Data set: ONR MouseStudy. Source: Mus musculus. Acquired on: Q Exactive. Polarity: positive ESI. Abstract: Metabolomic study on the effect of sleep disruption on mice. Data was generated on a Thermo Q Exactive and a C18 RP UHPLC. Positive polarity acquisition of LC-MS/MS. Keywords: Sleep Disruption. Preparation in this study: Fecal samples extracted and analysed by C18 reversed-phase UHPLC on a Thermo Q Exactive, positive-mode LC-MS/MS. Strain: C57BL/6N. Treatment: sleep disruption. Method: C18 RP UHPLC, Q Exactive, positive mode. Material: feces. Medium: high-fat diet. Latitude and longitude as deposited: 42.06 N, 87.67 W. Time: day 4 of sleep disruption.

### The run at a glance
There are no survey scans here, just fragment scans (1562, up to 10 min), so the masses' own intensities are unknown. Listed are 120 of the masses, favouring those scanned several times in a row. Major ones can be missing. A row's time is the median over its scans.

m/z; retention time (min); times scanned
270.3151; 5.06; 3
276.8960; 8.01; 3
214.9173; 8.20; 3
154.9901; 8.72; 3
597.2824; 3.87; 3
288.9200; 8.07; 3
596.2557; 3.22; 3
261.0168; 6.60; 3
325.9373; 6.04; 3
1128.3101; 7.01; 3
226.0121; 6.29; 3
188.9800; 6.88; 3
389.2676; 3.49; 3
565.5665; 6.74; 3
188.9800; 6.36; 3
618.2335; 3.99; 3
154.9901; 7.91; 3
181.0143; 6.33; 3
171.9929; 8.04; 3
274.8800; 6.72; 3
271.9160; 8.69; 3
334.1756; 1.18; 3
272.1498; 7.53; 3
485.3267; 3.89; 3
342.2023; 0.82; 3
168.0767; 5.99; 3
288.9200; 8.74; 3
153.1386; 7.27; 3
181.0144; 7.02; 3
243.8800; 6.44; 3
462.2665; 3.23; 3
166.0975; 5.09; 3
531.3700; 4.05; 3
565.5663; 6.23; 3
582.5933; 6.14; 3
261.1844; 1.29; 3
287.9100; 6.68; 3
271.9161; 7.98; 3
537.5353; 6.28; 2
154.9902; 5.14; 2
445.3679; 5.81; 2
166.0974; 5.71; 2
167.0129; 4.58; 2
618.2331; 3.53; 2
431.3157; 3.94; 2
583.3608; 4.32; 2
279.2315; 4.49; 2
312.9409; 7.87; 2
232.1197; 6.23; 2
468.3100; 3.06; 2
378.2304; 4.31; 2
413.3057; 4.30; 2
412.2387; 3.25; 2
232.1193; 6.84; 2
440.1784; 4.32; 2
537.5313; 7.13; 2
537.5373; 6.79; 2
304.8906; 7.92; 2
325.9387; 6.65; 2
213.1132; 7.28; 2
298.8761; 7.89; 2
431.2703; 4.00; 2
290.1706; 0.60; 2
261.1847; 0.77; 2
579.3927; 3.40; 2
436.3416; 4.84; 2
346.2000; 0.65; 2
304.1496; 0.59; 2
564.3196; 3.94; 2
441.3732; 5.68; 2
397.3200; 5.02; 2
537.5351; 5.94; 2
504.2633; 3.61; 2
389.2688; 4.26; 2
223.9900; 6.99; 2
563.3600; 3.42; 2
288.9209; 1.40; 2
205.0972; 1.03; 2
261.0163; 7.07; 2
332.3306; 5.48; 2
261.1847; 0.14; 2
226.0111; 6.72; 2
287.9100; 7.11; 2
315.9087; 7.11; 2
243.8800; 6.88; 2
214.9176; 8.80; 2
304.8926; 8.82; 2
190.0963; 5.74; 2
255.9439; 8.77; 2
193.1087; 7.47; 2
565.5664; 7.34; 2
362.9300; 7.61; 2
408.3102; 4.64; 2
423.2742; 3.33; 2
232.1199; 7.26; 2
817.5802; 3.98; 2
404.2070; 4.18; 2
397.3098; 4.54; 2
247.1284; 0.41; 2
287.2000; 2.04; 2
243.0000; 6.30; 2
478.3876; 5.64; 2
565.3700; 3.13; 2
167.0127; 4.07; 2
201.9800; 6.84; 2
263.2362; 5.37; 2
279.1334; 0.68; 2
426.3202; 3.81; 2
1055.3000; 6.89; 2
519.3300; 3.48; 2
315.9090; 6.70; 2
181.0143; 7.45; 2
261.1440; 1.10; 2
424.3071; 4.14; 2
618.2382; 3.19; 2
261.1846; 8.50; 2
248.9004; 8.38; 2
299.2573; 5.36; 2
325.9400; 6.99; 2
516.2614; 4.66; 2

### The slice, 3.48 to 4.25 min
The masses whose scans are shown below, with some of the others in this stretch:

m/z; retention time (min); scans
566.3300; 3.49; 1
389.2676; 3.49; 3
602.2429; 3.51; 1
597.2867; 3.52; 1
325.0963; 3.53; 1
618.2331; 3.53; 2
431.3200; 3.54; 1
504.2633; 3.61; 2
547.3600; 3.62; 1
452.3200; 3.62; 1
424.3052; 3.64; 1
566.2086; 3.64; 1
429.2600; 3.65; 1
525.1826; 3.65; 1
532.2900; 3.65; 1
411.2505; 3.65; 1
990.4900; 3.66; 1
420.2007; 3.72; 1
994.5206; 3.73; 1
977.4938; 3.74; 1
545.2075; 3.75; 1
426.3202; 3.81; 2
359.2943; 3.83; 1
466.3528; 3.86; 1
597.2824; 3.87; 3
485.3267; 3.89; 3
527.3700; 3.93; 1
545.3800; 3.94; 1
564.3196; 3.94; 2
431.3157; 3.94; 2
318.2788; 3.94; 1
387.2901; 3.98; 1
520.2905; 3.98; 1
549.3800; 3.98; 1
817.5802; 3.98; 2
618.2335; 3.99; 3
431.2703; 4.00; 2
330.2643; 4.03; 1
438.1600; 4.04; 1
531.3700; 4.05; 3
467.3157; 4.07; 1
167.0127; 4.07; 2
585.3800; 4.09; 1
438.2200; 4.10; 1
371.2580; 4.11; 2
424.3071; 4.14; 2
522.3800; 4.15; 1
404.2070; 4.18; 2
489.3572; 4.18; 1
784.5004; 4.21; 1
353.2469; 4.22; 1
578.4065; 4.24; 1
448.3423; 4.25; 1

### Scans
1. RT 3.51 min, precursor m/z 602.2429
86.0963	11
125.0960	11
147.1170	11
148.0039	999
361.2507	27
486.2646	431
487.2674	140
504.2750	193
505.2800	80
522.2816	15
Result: taurodeoxycholic acid 3-sulfate, CC(CCC(=O)NCCS(=O)(=O)O)C1CCC2C3CCC4CC(OS(=O)(=O)O)CCC4(C)C3CC(O)C12C or a close isomer (C26H45NO9S2, [M+Na]+). Confidence 0.98. Likely class: Steroids and steroid derivatives.
Candidates for C26H45NO9S2 [M+Na]+, with the chance of each:
taurodeoxycholic acid 3-sulfate, CC(CCC(=O)NCCS(=O)(=O)O)C1CCC2C3CCC4CC(OS(=O)(=O)O)CCC4(C)C3CC(O)C12C 0.35
Taurochenodeoxycholic acid 3-sulfate, CC(CCC(=O)NCCS(=O)(=O)O)C1CCC2C3C(O)CC4CC(OS(=O)(=O)O)CCC4(C)C3CCC12C 0.08
Taurochenodeoxycholic acid 7-sulfate, CC(CCC(=O)NCCS(=O)(=O)O)C1CCC2C3C(OS(=O)(=O)O)CC4CC(O)CCC4(C)C3CCC12C 0.05
other 0.52
Peak formulas, by exact mass:
504.2750 = C26H43NNaO5S+ (H2O4S lost)

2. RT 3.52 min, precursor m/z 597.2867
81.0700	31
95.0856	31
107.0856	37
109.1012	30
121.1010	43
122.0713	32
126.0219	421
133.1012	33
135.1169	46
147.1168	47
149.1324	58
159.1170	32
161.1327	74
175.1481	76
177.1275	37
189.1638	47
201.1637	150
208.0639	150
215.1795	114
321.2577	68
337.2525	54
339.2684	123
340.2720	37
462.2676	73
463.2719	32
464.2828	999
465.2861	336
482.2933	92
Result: Elutes with scan 1, and the two masses fit one molecule, C26H45NO9S2, as [M+Na]+ there and [M+NH4]+ here. Without that clue: Taurochenodeoxycholic acid 3-sulfate, CC(CCC(=O)NCCS(=O)(=O)O)C1CCC2C3C(O)CC4CC(OS(=O)(=O)O)CCC4(C)C3CCC12C or a close isomer (C26H45NO9S2, [M+NH4]+). Confidence 0.91. Likely class: Steroids and steroid derivatives.
Candidates for C26H45NO9S2 [M+NH4]+, with the chance of each:
Taurochenodeoxycholic acid 3-sulfate, CC(CCC(=O)NCCS(=O)(=O)O)C1CCC2C3C(O)CC4CC(OS(=O)(=O)O)CCC4(C)C3CCC12C 0.38
Taurochenodeoxycholic acid 7-sulfate, CC(CCC(=O)NCCS(=O)(=O)O)C1CCC2C3C(OS(=O)(=O)O)CC4CC(O)CCC4(C)C3CCC12C 0.12
taurodeoxycholic acid 3-sulfate, CC(CCC(=O)NCCS(=O)(=O)O)C1CCC2C3CCC4CC(OS(=O)(=O)O)CCC4(C)C3CC(O)C12C 0.09
other 0.41
Peak formulas, by exact mass:
121.1010 = C9H13+
126.0219 = C2H8NO3S+
135.1169 = C10H15+
147.1168 = C11H15+
149.1324 = C11H17+
161.1327 = C12H17+
175.1481 = C13H19+
189.1638 = C14H21+
201.1637 = C15H21+
208.0639 = C7H14NO4S+
215.1795 = C16H23+
339.2684 = C24H35O+
464.2828 = C22H42NO9+ (C4H7NS2 lost)

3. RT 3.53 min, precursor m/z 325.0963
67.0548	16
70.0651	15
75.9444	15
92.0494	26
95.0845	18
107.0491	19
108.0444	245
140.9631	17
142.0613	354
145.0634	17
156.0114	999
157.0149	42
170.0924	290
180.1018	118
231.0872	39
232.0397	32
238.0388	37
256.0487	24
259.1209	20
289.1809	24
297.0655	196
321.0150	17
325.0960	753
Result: Likely formula C13H16N4O4S ([M+H]+, ion C13H17N4O4S+). Confidence 0.99. Likely class: Benzene and substituted derivatives.
Candidates for C13H16N4O4S [M+H]+, with the chance of each:
CCOc1nc(NS(=O)(=O)c2ccc(N)cc2)cc(OC)n1 (in silico) 0.09
CCOc1cc(NS(=O)(=O)c2ccc(N)cc2)nc(OC)n1 (in silico) 0.05
CCOc1cc(OC)nc(NS(=O)(=O)c2ccc(N)cc2)n1 (in silico) 0.03
other 0.83
Peak formulas, by exact mass:
108.0444 = C6H6NO+
142.0613 = C5H8N3O2+ (C8H9NO2S lost)
156.0114 = C6H6NO2S+ (C7H11N3O2 lost)
170.0924 = C7H12N3O2+ (C6H5NO2S lost)
180.1018 = C10H14NO2+ (C3H3N3O2S lost)
297.0655 = C11H13N4O4S+ (C2H4 lost)
325.0960 = precursor

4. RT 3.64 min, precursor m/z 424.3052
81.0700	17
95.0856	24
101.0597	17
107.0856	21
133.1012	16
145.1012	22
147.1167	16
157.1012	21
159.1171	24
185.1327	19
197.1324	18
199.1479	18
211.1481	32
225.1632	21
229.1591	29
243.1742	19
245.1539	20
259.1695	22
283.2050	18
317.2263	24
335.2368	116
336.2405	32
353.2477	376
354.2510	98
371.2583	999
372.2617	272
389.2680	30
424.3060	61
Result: [M+NH4]+ of C24H38O5; probably 3-Dehydrocholic acid, CC(CCC(=O)O)C1CCC2C3C(O)CC4CC(=O)CCC4(C)C3CC(O)C12C or a near isomer. Confidence 0.88. Likely class: Steroids and steroid derivatives.
Candidates for C24H38O5 [M+NH4]+, with the chance of each:
3-Dehydrocholic acid, CC(CCC(=O)O)C1CCC2C3C(O)CC4CC(=O)CCC4(C)C3CC(O)C12C 0.39
other 0.61
Peak formulas, by exact mass:
335.2368 = C24H31O+
353.2477 = C24H33O2+
371.2583 = C24H35O3+ (2 H2O + NH3 lost)
424.3060 = precursor

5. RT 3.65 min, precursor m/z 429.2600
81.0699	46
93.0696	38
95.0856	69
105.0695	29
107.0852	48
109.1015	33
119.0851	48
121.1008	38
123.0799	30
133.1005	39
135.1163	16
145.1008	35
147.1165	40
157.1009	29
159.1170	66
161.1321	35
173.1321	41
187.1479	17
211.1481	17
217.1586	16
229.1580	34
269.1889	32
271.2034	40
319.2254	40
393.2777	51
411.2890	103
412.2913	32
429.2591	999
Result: Elutes with scan 4, and the two masses fit one molecule, C24H38O5, as [M+NH4]+ there and [M+Na]+ here. The ion is then C24H38NaO5+.
Candidates for C24H38O5 [M+Na]+, with the chance of each:
3-alpha-7-beta-12-keto, CC(CCC(=O)O)C1CCC2C3C(O)CC4CC(O)CCC4(C)C3CC(=O)C12C 0.12
other 0.88
Peak formulas, by exact mass:
81.0699 = C6H9+
93.0696 = C7H9+
95.0856 = C7H11+
105.0695 = C8H9+
107.0852 = C8H11+
109.1015 = C8H13+
119.0851 = C9H11+
121.1008 = C9H13+
123.0799 = C8H11O+
133.1005 = C10H13+
135.1163 = C10H15+
145.1008 = C11H13+
147.1165 = C11H15+
157.1009 = C12H13+
159.1170 = C12H15+
161.1321 = C12H17+
173.1321 = C13H17+
187.1479 = C14H19+
211.1481 = C16H19+
217.1586 = C15H21O+
229.1580 = C16H21O+
271.2034 = C17H28NaO+ (C7H10O4 lost)
429.2591 = precursor

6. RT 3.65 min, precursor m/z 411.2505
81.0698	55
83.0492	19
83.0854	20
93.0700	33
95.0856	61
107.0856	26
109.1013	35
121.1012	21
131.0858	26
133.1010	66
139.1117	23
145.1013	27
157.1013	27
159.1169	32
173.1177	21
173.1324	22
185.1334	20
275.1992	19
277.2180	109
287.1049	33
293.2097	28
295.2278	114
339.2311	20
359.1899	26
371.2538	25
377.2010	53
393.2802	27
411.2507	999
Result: Ion formula probably C24H36NaO4+. Confidence 0.52.
Peak formulas, by exact mass:
81.0698 = C6H9+
83.0492 = C5H7O+
83.0854 = C6H11+
93.0700 = C7H9+
95.0856 = C7H11+
107.0856 = C8H11+
109.1013 = C8H13+
121.1012 = C9H13+
131.0858 = C10H11+
133.1010 = C10H13+
139.1117 = C9H15O+
145.1013 = C11H13+
157.1013 = C12H13+
159.1169 = C12H15+
173.1177 = C9H17O3+
173.1324 = C13H17+
185.1334 = C14H17+
277.2180 = C18H29O2+ (C6H7NaO2 lost)
295.2278 = C18H31O3+ (C6H5NaO lost)
411.2507 = precursor

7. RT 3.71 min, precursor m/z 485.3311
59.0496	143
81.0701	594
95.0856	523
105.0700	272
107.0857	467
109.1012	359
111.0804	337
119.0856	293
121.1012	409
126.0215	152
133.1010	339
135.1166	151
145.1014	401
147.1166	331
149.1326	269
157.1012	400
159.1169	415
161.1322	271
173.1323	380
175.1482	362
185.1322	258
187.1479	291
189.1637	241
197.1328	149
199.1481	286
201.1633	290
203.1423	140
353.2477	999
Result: Formula candidates: C27H49O5S+ 0.14. Fragments with one fitting formula: 173.1323 C13H17+, 161.1322 C12H17+, 159.1169 C12H15+, 157.1012 C12H13+, 149.1326 C11H17+, 147.1166 C11H15+, 145.1014 C11H13+, 135.1166 C10H15+, 133.1010 C10H13+, 121.1012 C9H13+, 119.0856 C9H11+, 109.1012 C8H13+, 107.0857 C8H11+, 105.0700 C8H9+, 95.0856 C7H11+, 81.0701 C6H9+, 59.0496 C3H7O+.

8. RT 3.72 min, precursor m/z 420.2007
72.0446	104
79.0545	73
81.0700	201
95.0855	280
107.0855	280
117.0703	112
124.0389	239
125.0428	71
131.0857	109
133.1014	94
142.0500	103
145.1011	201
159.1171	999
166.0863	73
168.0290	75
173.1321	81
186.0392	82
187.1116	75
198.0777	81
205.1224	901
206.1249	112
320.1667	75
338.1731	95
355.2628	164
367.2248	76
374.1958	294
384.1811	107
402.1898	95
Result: Likely formula C22H29NO7 ([M+H]+, ion C22H30NO7+). Confidence 0.97.
Peak formulas, by exact mass:
72.0446 = C3H6NO+
79.0545 = C6H7+
81.0700 = C6H9+
95.0855 = C7H11+
107.0855 = C8H11+
117.0703 = C9H9+
124.0389 = C6H6NO2+
131.0857 = C10H11+
133.1014 = C10H13+
142.0500 = C6H8NO3+
145.1011 = C11H13+
159.1171 = C12H15+
166.0863 = C9H12NO2+
168.0290 = C7H6NO4+
173.1321 = C13H17+
186.0392 = C7H8NO5+
187.1116 = C13H15O+
205.1224 = C13H17O2+
320.1667 = C21H22NO2+
374.1958 = C21H28NO5+ (CH2O2 lost)
384.1811 = C22H26NO5+ (2 H2O lost)
402.1898 = C22H28NO6+ (H2O lost)

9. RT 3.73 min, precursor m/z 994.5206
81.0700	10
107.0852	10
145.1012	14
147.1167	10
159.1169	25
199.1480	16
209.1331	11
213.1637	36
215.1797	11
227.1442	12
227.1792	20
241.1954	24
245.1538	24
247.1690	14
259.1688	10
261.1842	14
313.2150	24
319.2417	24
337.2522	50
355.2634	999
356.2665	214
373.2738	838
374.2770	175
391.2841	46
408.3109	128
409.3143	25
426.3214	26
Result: The ion is C48H84NO16S2+. This ion alone may not settle the call. Confidence 0.93.
Peak formulas, by exact mass:
337.2522 = C24H33O+
355.2634 = C24H35O2+
373.2738 = C24H37O3+
391.2841 = C24H39O4+
408.3109 = C24H42NO4+

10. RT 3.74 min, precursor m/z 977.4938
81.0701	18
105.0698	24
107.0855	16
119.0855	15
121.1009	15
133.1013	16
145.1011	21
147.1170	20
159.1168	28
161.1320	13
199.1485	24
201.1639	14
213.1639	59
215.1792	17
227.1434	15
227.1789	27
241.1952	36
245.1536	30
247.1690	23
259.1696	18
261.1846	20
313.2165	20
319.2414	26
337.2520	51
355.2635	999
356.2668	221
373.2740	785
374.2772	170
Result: The ion is C48H81O16S2+. Confidence 1.00. Likely class: Steroids and steroid derivatives.
Candidates for C24H40O8S [2M+H]+, with the chance of each:
Cholic acid 3-sulfate, CC(CCC(=O)O)C1CCC2C3C(O)CC4CC(OS(=O)(=O)O)CCC4(C)C3CC(O)C12C 0.13
other 0.87
Peak formulas, by exact mass:
213.1639 = C16H21+
337.2520 = C24H33O+
355.2635 = C24H35O2+
373.2740 = C24H37O3+

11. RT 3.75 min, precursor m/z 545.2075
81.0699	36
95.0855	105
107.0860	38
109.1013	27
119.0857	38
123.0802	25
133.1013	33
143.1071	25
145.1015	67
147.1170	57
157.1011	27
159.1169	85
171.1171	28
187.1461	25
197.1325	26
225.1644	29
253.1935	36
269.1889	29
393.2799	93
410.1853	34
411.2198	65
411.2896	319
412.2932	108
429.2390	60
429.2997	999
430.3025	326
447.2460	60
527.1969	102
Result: Losses from the precursor: H2O to 527.1969. Fragments with one fitting formula: 159.1169 C12H15+, 147.1170 C11H15+, 145.1015 C11H13+, 95.0855 C7H11+.

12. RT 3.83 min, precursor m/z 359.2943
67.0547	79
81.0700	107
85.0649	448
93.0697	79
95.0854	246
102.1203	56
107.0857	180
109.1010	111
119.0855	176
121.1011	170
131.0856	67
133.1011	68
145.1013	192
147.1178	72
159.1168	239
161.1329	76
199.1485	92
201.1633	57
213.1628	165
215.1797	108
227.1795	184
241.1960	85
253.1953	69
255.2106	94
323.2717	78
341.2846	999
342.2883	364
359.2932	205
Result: The ion is C24H39O2+. Confidence 1.00. Likely class: Steroids and steroid derivatives.
Candidates, with the chance of each:
CC(CCCO)C1CCC2=C3CCC4CC(O)CCC4(C)C3CC(O)C21C as [M+H-H2O]+ 0.17
5beta-Cholane-3alpha,7alpha,12alpha,24-tetrol, CC(CCCO)C1CCC2C3C(O)CC4CC(O)CCC4(C)C3CC(O)C12C as [M+H-2H2O]+ 0.07
other 0.76
Peak formulas, by exact mass:
67.0547 = C5H7+
81.0700 = C6H9+
85.0649 = C5H9O+
93.0697 = C7H9+
95.0854 = C7H11+
107.0857 = C8H11+
109.1010 = C8H13+
119.0855 = C9H11+
121.1011 = C9H13+
131.0856 = C10H11+
133.1011 = C10H13+
145.1013 = C11H13+
147.1178 = C11H15+
159.1168 = C12H15+
161.1329 = C12H17+ (C12H22O2 lost)
199.1485 = C15H19+ (C9H20O2 lost)
201.1633 = C15H21+ (C9H18O2 lost)
213.1628 = C16H21+ (C8H18O2 lost)
215.1797 = C16H23+ (C8H16O2 lost)
227.1795 = C17H23+ (C7H16O2 lost)
241.1960 = C18H25+ (C6H14O2 lost)
255.2106 = C19H27+ (C5H12O2 lost)
323.2717 = C24H35+ (2 H2O lost)
341.2846 = C24H37O+ (H2O lost)
359.2932 = precursor

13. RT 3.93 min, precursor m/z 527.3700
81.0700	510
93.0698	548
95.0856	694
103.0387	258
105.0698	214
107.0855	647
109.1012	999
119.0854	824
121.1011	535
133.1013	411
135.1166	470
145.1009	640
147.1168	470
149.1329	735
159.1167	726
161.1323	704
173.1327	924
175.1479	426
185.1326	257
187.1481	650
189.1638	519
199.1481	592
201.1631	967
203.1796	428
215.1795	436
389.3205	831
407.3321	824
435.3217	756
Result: The ion is C33H51O5+. Confidence 0.99. Likely class: Prenol lipids.
Candidates for C33H50O5 [M+H]+, with the chance of each:
COC(=O)C12CCC(C)(C)CC1C1=CCC3C4(C)CCC(=O)C(C)(C)C4CCC3(C)C1(COC(C)=O)CC2 0.08
COC(=O)C12CCC(C)(C)CC1C1=CCC3C4(C)CC(OC(C)=O)C(=O)C(C)(C)C4CCC3(C)C1(C)CC2 0.04
C=C(C)C1CCC2(C(=O)OC)CCC3(C)C(CCC4C5(C)CCC(=O)C(C)(COC(C)=O)C5CCC43C)C12 0.03
COC(=O)C12CCC(C)(C)CC1C1=CCC3C4(C)CCC(=O)C(C)(COC(C)=O)C4CCC3(C)C1(C)CC2 0.03
other 0.82
Peak formulas, by exact mass:
81.0700 = C6H9+
93.0698 = C7H9+
95.0856 = C7H11+
103.0387 = C4H7O3+
105.0698 = C8H9+
107.0855 = C8H11+
109.1012 = C8H13+
119.0854 = C9H11+
121.1011 = C9H13+
133.1013 = C10H13+
135.1166 = C10H15+
145.1009 = C11H13+
147.1168 = C11H15+
149.1329 = C11H17+
159.1167 = C12H15+
161.1323 = C12H17+
173.1327 = C13H17+
175.1479 = C13H19+
185.1326 = C14H17+
187.1481 = C14H19+
189.1638 = C14H21+
199.1481 = C15H19+
201.1631 = C15H21+
203.1796 = C15H23+
215.1795 = C16H23+
389.3205 = C29H41+ (C4H10O5 lost)
407.3321 = C29H43O+ (C4H8O4 lost)

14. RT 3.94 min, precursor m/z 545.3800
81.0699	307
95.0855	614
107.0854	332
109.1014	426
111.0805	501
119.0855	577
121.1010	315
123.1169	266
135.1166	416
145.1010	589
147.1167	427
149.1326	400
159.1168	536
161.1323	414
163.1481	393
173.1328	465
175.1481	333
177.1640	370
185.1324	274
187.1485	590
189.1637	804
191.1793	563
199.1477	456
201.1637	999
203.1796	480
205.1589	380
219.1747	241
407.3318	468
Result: Likely formula C33H52O6 ([M+H]+, ion C33H53O6+). Confidence 0.74.
Peak formulas, by exact mass:
81.0699 = C6H9+
95.0855 = C7H11+
107.0854 = C8H11+
109.1014 = C8H13+
111.0805 = C7H11O+
119.0855 = C9H11+
121.1010 = C9H13+
123.1169 = C9H15+
135.1166 = C10H15+
145.1010 = C11H13+
147.1167 = C11H15+
149.1326 = C11H17+
159.1168 = C12H15+
161.1323 = C12H17+
163.1481 = C12H19+
173.1328 = C13H17+
175.1481 = C13H19+
177.1640 = C13H21+
185.1324 = C14H17+
187.1485 = C14H19+
189.1637 = C14H21+
191.1793 = C14H23+
199.1477 = C15H19+
201.1637 = C15H21+
203.1796 = C15H23+
205.1589 = C14H21O+
219.1747 = C15H23O+
407.3318 = C29H43O+ (C4H10O5 lost)

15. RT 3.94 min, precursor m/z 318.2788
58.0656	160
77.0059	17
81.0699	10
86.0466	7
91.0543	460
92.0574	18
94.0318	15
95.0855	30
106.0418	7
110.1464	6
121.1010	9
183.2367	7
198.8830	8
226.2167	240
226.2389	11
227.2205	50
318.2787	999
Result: Likely formula C21H36NO ([M]+, ion C21H36NO+). Confidence 0.94. Likely class: Benzene and substituted derivatives.
Candidates for C21H36NO [M]+, with the chance of each:
CC(=O)CCCCCCCCCC[N+](C)(C)Cc1ccccc1 (in silico) 0.23
other 0.77
Peak formulas, by exact mass:
58.0656 = C3H8N+
91.0543 = C7H7+
95.0855 = C7H11+
226.2167 = C14H28NO+ (C7H8 lost)
318.2787 = precursor

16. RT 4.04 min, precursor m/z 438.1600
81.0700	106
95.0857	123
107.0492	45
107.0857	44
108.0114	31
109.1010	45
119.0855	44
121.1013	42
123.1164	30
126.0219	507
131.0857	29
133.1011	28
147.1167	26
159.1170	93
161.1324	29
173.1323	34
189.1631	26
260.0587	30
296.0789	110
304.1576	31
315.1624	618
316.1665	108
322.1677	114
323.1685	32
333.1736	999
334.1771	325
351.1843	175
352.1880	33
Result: Fragments with one fitting formula: 159.1170 C12H15+, 95.0857 C7H11+, 81.0700 C6H9+.

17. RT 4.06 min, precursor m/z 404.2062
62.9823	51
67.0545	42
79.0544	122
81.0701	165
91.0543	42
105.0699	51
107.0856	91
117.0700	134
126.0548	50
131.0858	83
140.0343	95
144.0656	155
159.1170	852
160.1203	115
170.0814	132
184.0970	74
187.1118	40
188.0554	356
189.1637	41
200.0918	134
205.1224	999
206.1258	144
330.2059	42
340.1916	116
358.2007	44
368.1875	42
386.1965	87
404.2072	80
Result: Likely formula C22H29NO6 ([M+H]+, ion C22H30NO6+). Confidence 0.99.
Candidates for C22H29NO6 [M+H]+, with the chance of each:
CC=CC1C=CC2CC(C(=O)O)CCC2C1(C)C(=O)C1=C(O)C(CO)N(C)C1=O (in silico) 0.09
CC1CCC2C(C=CC(C=CC(=O)O)C2(C)C(O)=C2C(=O)C(CO)N(C)C2=O)C1 (in silico) 0.03
other 0.88
Peak formulas, by exact mass:
67.0545 = C5H7+
79.0544 = C6H7+
81.0701 = C6H9+
91.0543 = C7H7+
105.0699 = C8H9+
107.0856 = C8H11+
117.0700 = C9H9+
126.0548 = C6H8NO2+
131.0858 = C10H11+
140.0343 = C6H6NO3+
144.0656 = C6H10NO3+
159.1170 = C12H15+
170.0814 = C8H12NO3+
184.0970 = C9H14NO3+
187.1118 = C13H15O+
188.0554 = C7H10NO5+
189.1637 = C14H21+
200.0918 = C9H14NO4+
205.1224 = C13H17O2+ (C9H13NO4 lost)
330.2059 = C20H28NO3+ (C2H2O3 lost)
340.1916 = C21H26NO3+ (CH2O2 + H2O lost)
358.2007 = C21H28NO4+ (CH2O2 lost)
368.1875 = C22H26NO4+ (2 H2O lost)
386.1965 = C22H28NO5+ (H2O lost)
404.2072 = precursor

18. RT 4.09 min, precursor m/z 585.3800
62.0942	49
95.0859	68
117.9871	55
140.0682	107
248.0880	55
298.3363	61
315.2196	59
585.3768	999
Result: Ion formula probably C33H54NaO7+. This ion alone may not settle the call.

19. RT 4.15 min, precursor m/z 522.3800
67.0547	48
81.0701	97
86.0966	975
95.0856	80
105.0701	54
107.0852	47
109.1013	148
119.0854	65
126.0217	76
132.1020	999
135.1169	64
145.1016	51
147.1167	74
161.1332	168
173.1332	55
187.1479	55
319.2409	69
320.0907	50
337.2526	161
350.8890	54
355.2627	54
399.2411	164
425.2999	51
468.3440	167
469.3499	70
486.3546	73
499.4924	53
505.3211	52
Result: Likely formula C30H51NO6 ([M+H]+, ion C30H52NO6+). Confidence 0.93. Likely class: Steroids and steroid derivatives.
Candidates for C30H51NO6 [M+H]+, with the chance of each:
CC(C)CC(NC(=O)CCC(C)C1CCC2C3C(O)C(O)C4CC(O)CCC4(C)C3CCC12C)C(=O)O (in silico) 0.20
Ile/Leu-gMCA, CCC(C)C(NC(=O)CCC(C)C1CCC2C3C(O)C(O)C4CC(O)CCC4(C)C3CCC12C)C(=O)O (in silico) 0.03
other 0.77
Peak formulas, by exact mass:
67.0547 = C5H7+
81.0701 = C6H9+
86.0966 = C5H12N+
95.0856 = C7H11+
105.0701 = C8H9+
107.0852 = C8H11+
109.1013 = C8H13+
119.0854 = C9H11+
132.1020 = C6H14NO2+
135.1169 = C10H15+
145.1016 = C11H13+
147.1167 = C11H15+
161.1332 = C12H17+
173.1332 = C13H17+
187.1479 = C14H19+
468.3440 = C27H48O6+•
486.3546 = C30H48NO4+ (2 H2O lost)

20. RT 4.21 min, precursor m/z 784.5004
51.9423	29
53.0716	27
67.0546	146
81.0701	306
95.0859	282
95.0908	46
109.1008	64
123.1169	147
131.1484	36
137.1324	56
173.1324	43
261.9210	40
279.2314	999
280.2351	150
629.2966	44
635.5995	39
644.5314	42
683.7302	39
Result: Fragments with one fitting formula: 137.1324 C10H17+, 123.1169 C9H15+, 109.1008 C8H13+, 95.0859 C7H11+, 81.0701 C6H9+, 67.0546 C5H7+.

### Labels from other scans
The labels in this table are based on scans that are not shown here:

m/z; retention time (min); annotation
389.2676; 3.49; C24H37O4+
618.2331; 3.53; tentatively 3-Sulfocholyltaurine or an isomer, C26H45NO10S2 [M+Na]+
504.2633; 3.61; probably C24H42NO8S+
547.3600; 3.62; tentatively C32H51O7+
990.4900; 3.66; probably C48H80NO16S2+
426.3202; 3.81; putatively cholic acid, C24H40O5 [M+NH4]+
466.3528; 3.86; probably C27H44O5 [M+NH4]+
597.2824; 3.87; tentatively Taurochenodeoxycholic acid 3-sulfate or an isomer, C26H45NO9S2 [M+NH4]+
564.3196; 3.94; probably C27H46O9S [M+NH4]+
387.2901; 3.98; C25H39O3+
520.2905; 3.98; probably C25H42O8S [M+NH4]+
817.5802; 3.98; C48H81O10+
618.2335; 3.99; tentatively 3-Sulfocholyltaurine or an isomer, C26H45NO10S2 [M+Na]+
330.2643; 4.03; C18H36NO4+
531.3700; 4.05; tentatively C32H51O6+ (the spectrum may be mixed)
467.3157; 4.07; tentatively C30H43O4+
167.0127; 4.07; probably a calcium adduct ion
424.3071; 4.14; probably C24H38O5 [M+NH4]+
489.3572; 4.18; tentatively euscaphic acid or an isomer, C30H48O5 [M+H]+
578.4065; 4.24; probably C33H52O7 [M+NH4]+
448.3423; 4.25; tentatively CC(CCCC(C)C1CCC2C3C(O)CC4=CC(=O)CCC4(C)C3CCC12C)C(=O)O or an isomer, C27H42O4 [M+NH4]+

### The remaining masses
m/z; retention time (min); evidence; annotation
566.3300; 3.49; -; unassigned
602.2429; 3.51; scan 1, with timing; taurodeoxycholic acid 3-sulfate or an isomer, C26H45NO9S2 [M+Na]+, though it may just be [M+Na]+ of the molecule that gives 597.2867 (Taurochenodeoxycholic acid 3-sulfate or an isomer)
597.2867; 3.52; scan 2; Taurochenodeoxycholic acid 3-sulfate or an isomer, C26H45NO9S2 [M+NH4]+
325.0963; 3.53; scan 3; probably C13H16N4O4S [M+H]+
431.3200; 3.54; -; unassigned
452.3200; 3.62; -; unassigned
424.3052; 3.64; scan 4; likely 3-Dehydrocholic acid or an isomer, C24H38O5 [M+NH4]+
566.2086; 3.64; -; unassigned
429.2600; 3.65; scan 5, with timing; probably [M+Na]+ of the molecule that gives 424.3052 (likely 3-Dehydrocholic acid or an isomer)
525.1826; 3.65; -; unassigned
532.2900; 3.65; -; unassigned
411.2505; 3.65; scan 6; tentatively C24H36NaO4+
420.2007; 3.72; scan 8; probably C22H29NO7 [M+H]+
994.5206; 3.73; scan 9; probably C48H84NO16S2+
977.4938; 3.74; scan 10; C48H81O16S2+
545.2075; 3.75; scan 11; unassigned
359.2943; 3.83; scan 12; C24H39O2+
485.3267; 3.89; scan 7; unassigned
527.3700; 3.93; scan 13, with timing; probably [M+H-H2O]+ of the molecule that gives 545.3800 (C33H52O6)
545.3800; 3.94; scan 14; probably C33H52O6 [M+H]+
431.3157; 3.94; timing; probably [M+H-H2O]+ of the molecule that gives 466.3528 (C27H44O5)
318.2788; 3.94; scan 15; probably C21H36NO [M]+
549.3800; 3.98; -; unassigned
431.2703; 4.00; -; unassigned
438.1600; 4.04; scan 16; unassigned
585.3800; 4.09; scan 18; tentatively C33H54NaO7+
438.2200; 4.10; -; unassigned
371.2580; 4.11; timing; probably [M+H-2H2O]+ of the molecule that gives 424.3071 (C24H38O5)
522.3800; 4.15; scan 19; probably C30H51NO6 [M+H]+
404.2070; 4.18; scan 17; probably C22H29NO6 [M+H]+
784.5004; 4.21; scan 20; unassigned
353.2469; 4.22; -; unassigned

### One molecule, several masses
- At 3.64 min, 2 masses probably come from one molecule, likely 3-Dehydrocholic acid or an isomer (C24H38O5): 424.3052 [M+NH4]+ and 429.2600 [M+Na]+.
- At 3.86 min, 2 masses probably come from one molecule, C27H44O5: 466.3528 [M+NH4]+ and 431.3157 [M+H-H2O]+.
- At 3.94 min, 2 masses probably come from one molecule, C33H52O6: 545.3800 [M+H]+ and 527.3700 [M+H-H2O]+.
- At 4.14 min, 2 masses probably come from one molecule, C24H38O5: 424.3071 [M+NH4]+ and 371.2580 [M+H-2H2O]+.